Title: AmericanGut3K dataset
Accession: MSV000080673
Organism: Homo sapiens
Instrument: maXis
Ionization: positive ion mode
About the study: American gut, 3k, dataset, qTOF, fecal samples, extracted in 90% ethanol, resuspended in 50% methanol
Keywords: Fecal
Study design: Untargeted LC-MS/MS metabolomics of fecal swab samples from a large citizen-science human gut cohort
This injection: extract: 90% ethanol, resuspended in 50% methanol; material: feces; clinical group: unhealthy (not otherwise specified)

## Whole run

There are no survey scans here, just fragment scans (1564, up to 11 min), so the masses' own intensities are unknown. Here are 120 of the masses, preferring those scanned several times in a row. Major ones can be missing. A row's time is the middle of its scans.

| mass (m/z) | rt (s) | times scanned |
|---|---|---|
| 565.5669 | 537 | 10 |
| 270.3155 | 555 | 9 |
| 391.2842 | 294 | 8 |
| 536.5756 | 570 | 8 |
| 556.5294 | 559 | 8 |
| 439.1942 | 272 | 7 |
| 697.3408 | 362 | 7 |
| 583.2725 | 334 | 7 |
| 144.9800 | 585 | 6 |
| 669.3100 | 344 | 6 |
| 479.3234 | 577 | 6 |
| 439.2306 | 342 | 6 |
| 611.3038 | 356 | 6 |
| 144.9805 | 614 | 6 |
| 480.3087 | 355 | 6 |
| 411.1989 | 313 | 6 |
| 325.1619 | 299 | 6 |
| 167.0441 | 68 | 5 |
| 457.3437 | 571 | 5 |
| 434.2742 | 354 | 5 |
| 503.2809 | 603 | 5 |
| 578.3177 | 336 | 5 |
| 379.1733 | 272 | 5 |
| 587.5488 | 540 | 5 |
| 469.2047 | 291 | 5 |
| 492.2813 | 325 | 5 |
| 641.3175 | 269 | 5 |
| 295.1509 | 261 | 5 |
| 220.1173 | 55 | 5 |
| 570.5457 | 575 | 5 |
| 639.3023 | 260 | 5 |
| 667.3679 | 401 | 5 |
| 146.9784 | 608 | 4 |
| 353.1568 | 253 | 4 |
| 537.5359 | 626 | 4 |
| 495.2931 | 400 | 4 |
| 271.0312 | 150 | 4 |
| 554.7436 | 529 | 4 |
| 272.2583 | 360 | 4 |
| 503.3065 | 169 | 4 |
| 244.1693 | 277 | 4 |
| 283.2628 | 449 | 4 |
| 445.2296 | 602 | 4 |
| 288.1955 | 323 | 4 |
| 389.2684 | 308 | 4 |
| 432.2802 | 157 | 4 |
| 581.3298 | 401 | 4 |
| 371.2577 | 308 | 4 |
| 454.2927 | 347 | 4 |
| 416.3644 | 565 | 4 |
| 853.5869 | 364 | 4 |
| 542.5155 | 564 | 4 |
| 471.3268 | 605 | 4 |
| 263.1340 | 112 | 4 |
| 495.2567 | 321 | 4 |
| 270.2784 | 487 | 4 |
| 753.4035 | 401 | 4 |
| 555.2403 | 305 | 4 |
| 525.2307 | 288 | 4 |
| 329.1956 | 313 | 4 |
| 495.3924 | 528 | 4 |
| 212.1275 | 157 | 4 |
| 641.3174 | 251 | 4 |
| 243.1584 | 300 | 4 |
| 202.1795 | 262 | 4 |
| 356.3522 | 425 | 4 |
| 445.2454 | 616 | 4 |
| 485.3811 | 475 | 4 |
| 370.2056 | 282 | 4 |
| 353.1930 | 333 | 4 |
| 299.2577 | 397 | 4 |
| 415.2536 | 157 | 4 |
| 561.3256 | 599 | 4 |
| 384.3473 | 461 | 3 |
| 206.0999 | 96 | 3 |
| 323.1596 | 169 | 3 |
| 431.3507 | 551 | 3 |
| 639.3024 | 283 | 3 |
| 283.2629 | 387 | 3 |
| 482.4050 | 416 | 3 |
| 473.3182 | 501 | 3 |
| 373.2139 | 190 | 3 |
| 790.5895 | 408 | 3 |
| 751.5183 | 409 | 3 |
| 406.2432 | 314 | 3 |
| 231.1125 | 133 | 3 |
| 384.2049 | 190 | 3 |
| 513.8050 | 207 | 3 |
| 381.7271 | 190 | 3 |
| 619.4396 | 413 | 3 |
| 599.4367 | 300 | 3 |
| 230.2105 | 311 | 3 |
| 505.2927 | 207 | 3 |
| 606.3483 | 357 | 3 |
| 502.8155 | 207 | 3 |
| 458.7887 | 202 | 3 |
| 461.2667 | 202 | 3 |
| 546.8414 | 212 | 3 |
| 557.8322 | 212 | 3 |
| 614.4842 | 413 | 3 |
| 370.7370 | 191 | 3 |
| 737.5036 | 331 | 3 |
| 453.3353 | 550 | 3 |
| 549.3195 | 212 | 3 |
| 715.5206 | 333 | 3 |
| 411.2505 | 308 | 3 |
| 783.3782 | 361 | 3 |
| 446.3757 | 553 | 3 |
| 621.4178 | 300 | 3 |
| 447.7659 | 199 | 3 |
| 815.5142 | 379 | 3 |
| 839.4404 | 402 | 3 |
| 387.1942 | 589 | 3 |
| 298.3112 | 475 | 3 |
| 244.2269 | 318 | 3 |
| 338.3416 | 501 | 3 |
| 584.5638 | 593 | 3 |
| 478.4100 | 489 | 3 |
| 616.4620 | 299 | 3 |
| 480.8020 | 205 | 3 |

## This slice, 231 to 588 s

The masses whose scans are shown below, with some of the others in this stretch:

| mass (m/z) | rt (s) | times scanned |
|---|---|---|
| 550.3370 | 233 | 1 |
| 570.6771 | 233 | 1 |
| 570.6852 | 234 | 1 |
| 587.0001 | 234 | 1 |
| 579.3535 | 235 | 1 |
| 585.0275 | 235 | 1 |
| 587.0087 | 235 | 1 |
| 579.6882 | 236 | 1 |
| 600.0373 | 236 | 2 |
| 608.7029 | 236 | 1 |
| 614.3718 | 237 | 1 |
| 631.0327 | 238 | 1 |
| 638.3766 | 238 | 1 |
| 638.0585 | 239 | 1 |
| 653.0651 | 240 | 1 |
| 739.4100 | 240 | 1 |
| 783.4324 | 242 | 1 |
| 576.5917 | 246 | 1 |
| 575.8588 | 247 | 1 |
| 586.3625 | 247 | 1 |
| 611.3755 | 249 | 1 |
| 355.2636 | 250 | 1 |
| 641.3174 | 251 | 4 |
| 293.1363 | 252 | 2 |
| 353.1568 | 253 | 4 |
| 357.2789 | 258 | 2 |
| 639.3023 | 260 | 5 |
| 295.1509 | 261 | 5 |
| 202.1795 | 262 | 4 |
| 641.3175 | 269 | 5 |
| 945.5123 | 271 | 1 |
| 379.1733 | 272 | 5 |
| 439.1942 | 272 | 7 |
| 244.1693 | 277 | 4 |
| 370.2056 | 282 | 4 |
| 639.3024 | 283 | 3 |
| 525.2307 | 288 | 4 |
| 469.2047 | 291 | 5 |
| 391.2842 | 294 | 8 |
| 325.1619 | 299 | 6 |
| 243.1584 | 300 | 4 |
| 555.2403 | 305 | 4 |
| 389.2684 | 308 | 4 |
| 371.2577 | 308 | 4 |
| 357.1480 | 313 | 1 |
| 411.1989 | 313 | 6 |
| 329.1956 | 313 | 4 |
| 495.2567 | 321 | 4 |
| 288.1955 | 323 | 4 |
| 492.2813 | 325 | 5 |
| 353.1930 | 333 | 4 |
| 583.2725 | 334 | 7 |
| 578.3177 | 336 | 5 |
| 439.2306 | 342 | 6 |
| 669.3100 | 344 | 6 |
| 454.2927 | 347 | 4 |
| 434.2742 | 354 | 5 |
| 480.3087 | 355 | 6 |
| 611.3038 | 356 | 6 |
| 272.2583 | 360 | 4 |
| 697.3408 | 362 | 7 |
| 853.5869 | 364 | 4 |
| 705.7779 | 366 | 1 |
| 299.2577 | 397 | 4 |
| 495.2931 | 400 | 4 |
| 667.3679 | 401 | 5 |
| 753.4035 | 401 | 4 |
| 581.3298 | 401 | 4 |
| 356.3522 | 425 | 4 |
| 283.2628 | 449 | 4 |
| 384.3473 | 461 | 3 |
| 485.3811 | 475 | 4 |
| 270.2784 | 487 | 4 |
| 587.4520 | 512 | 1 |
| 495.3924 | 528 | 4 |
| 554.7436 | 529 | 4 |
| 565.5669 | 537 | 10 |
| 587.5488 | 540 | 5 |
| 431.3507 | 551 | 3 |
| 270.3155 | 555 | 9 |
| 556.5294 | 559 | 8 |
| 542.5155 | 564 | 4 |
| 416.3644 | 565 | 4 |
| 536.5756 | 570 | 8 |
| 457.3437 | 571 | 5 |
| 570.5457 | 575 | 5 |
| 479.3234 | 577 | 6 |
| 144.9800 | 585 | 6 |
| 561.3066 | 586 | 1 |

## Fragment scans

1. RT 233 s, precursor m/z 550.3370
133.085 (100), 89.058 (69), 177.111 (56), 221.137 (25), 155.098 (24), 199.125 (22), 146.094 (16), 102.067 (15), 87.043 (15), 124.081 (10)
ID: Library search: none. No formula scored well. Small ions: 89.058 C4H9O2+, 87.043 C4H7O2+.

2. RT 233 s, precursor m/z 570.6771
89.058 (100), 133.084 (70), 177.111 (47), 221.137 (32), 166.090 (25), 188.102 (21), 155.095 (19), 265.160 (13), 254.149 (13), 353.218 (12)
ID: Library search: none. No formula scored well.

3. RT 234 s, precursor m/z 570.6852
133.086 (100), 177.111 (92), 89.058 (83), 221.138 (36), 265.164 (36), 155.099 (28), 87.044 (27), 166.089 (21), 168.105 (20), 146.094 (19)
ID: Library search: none. No formula scored well. Small ions: 133.086 C6H13O3+, 87.044 C4H7O2+.

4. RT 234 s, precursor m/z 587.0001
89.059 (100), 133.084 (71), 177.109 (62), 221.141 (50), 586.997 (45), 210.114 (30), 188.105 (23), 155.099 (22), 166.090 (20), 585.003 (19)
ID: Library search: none. No formula scored well. Small ions: 89.059 C4H9O2+.

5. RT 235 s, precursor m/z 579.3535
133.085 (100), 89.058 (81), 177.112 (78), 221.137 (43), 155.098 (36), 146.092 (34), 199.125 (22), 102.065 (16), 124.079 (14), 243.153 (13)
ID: Best ion formula, uncertain: C32H51O9+. This scan alone may not settle the call. Much of the strong signal is not assigned to this ion.

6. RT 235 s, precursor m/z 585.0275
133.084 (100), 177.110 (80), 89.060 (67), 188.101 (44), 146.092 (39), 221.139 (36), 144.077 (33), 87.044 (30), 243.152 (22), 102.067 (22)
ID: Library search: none. No formula scored well. Small ions: 146.092 C5H12N3O2+, 89.060 C4H9O2+, 87.044 C4H7O2+.

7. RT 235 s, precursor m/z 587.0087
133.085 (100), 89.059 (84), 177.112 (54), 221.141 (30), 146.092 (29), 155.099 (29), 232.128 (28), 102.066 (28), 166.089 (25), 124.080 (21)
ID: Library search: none. No formula scored well. Small ions: 89.059 C4H9O2+.

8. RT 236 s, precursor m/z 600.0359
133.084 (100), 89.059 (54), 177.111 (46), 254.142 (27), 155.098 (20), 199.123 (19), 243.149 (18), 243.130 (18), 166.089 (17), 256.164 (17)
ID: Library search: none. No formula scored well. Small ions: 89.059 C4H9O2+.

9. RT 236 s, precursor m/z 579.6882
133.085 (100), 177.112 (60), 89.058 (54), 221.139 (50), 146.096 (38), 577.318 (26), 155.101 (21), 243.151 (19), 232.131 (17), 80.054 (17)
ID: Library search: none. No formula scored well. Small ions: 146.096 C10H12N+.

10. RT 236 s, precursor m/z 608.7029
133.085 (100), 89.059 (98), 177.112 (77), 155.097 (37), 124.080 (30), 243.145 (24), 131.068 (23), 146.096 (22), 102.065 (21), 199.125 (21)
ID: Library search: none. No formula scored well. Small ions: 146.096 C10H12N+, 102.065 C3H8N3O+, 89.059 C4H9O2+.

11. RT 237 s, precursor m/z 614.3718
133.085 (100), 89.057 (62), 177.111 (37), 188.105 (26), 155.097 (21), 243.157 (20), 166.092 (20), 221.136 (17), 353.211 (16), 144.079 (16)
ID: Best ion formula, uncertain: C28H56NO13+. This scan alone may not settle the call.

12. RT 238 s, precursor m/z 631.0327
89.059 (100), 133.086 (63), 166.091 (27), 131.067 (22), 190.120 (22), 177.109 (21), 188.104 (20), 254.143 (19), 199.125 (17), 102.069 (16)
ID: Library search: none. No formula scored well. Small ions: 133.086 C6H13O3+, 89.059 C4H9O2+.

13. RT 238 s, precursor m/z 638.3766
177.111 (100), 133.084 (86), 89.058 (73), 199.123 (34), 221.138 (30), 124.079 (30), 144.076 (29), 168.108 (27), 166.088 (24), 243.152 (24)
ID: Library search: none. No formula scored well. Small ions: 144.076 C5H10N3O2+, 89.058 C4H9O2+.

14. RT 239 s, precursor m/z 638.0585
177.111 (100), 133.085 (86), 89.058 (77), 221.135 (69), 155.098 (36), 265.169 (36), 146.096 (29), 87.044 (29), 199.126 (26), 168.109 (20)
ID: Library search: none. No formula scored well. Small ions: 146.096 C10H12N+, 87.044 C4H7O2+.

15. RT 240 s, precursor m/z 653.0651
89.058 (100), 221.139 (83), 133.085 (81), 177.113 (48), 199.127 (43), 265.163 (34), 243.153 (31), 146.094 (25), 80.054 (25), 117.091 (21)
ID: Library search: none. No formula scored well. Small ions: 117.091 C6H13O2+.

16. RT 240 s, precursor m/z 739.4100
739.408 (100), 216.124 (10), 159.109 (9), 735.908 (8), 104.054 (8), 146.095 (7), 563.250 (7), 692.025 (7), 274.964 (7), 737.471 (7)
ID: Best ion formula, uncertain: C33H64NaO16+. Another ion of the same compound would help confirm this.

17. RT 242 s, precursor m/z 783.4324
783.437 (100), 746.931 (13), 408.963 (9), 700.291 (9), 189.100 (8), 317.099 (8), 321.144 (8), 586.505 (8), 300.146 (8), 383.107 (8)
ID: Composition C35H68NaO17+; not identified further. Another ion of the same compound would help confirm this.

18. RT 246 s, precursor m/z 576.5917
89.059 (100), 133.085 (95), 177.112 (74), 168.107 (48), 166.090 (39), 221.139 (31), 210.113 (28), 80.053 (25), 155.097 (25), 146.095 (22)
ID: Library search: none. No formula scored well. Small ions: 146.095 C10H12N+, 89.059 C4H9O2+.

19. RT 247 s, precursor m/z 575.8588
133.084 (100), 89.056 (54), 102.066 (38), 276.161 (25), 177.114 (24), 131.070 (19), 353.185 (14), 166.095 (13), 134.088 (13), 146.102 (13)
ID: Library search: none. No formula scored well. Small ions: 131.070 C6H11O3+, 102.066 C3H8N3O+.

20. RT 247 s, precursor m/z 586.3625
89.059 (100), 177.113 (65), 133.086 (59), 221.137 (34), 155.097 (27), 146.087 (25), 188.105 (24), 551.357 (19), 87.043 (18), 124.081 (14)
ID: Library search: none. No formula scored well. Small ions: 133.086 C6H13O3+, 89.059 C4H9O2+.

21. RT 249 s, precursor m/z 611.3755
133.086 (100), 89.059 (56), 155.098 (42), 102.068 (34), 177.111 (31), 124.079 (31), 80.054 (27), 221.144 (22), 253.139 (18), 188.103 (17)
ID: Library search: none. No formula scored well. Small ions: 133.086 C6H13O3+, 89.059 C4H9O2+.

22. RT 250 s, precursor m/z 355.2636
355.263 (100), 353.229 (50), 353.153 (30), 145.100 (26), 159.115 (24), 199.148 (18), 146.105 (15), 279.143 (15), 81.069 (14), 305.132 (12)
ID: Best ion formula, uncertain: C24H35O2+.

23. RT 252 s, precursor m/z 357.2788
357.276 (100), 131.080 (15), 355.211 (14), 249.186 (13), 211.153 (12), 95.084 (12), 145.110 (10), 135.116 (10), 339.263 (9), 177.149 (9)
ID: Best ion formula, uncertain: C24H37O2+.

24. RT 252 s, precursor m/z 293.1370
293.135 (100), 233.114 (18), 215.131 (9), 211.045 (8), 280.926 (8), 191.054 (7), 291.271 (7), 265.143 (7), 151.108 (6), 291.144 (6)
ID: Best ion formula, uncertain: C14H22NaO5+. This scan alone may not settle the call.

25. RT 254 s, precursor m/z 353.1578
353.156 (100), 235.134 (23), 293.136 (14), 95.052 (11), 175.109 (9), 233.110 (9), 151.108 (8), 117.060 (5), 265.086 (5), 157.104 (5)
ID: Best ion formula, uncertain: C16H26NaO7+.

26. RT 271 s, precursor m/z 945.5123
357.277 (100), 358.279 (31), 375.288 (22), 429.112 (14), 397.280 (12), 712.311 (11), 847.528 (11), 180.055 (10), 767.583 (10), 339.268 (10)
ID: Best ion formula, uncertain: C48H81O14S2+. This scan alone may not settle the call.

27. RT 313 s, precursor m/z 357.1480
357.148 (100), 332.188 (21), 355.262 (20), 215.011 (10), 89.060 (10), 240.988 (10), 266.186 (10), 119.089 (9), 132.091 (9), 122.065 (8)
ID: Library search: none. No formula scored well. Small ions: 89.060 C4H9O2+.

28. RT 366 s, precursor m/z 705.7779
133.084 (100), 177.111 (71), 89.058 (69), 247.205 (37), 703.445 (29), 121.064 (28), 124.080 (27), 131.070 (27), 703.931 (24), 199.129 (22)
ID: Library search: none. No formula scored well. Small ions: 131.070 C6H11O3+.

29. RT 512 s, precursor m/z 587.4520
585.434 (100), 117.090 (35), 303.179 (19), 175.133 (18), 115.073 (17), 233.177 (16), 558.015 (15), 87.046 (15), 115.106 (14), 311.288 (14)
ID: Best ion formula, uncertain: C33H63O8+. This scan alone may not settle the call.

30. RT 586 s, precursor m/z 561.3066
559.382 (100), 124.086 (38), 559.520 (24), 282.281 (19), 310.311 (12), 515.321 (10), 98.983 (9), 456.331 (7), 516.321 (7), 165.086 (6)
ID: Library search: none. No formula scored well. Small ions: 124.086 C6H10N3+.

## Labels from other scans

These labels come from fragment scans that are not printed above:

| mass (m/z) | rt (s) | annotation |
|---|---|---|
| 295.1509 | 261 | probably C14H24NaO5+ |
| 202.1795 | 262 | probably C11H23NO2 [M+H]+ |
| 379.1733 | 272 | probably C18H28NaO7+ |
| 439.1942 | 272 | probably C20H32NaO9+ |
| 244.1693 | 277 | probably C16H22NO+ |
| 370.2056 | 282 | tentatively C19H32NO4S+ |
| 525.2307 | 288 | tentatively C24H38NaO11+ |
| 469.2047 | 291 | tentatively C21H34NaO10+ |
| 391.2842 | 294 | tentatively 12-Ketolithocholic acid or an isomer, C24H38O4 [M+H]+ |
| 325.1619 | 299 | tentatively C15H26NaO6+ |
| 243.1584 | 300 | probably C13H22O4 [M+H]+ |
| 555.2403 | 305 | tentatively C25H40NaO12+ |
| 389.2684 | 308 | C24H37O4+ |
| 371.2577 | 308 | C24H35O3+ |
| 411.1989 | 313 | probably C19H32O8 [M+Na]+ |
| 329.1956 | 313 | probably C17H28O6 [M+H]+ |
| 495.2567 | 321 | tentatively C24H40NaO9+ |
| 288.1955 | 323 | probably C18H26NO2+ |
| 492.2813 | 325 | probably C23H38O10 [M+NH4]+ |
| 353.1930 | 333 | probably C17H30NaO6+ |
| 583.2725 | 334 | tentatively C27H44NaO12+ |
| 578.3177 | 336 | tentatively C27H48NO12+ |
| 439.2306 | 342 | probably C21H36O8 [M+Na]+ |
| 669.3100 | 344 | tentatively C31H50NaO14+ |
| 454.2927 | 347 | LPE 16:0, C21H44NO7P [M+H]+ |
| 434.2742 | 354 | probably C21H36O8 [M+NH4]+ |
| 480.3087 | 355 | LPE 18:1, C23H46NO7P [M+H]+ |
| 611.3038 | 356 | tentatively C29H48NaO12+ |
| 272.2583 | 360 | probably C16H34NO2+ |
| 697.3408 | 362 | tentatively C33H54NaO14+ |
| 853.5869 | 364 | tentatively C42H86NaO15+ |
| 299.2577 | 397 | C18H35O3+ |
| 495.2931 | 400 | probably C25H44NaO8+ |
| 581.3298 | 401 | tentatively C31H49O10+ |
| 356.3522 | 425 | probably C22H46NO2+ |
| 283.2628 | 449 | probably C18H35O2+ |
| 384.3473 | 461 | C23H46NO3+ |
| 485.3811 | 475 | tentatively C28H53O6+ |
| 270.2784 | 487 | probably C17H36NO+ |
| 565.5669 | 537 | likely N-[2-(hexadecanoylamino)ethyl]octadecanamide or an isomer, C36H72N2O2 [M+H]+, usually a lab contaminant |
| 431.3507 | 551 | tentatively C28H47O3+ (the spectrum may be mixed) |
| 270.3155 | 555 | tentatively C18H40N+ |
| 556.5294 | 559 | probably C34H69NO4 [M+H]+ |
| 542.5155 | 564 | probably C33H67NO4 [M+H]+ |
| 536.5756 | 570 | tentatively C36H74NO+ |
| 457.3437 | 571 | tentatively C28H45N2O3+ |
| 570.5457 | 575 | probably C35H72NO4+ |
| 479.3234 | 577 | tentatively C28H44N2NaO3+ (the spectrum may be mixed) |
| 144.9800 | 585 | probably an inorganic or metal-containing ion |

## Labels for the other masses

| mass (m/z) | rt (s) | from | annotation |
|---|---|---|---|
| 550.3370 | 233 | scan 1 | unknown |
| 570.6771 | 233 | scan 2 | unknown |
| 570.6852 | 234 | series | likely an ethoxylated polymer, in a series with steps of C2H4O |
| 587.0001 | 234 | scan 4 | unknown |
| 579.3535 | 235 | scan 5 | tentatively C32H51O9+ (the spectrum may be mixed), in a PEG-type series, so probably a contaminant |
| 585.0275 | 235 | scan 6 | unknown |
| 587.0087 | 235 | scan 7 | unknown |
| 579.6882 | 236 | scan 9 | unknown |
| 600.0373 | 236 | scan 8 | unknown |
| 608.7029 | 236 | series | likely an ethoxylated polymer, in a series with steps of C2H4O |
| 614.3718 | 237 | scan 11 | tentatively C28H56NO13+ |
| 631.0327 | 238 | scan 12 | unknown |
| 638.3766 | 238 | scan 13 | unknown |
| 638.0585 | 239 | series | likely an ethoxylated polymer, in a series with steps of C2H4O |
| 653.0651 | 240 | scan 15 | unknown |
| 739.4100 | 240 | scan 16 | tentatively C33H64NaO16+ |
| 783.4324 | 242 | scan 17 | probably C35H68NaO17+ |
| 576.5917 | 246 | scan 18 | unknown |
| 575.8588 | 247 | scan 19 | unknown |
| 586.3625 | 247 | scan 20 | unknown |
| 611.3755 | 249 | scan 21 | unknown |
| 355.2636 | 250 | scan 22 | tentatively C24H35O2+ |
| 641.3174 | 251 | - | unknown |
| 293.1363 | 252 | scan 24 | tentatively C14H22NaO5+ |
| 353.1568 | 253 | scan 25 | tentatively C16H26NaO7+ |
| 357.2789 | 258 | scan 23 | tentatively C24H37O2+ |
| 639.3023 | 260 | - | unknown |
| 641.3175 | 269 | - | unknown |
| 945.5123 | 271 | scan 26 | tentatively C48H81O14S2+ |
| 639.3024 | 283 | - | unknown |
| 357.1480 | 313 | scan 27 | unknown |
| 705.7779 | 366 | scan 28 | unknown |
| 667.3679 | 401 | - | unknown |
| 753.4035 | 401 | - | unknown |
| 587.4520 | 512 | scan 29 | tentatively C33H63O8+ |
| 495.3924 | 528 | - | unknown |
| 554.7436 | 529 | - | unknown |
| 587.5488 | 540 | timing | probably [M+Na]+ of the molecule that gives 565.5669 (likely N-[2-(hexadecanoylamino)ethyl]octadecanamide or an isomer), usually a lab contaminant |
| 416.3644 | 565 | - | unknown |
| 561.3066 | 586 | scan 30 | unknown |

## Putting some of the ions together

- At 537 s, 2 masses probably come from one molecule, likely N-[2-(hexadecanoylamino)ethyl]octadecanamide or an isomer (C36H72N2O2), usually a lab contaminant: 565.5669 [M+H]+ and 587.5488 [M+Na]+.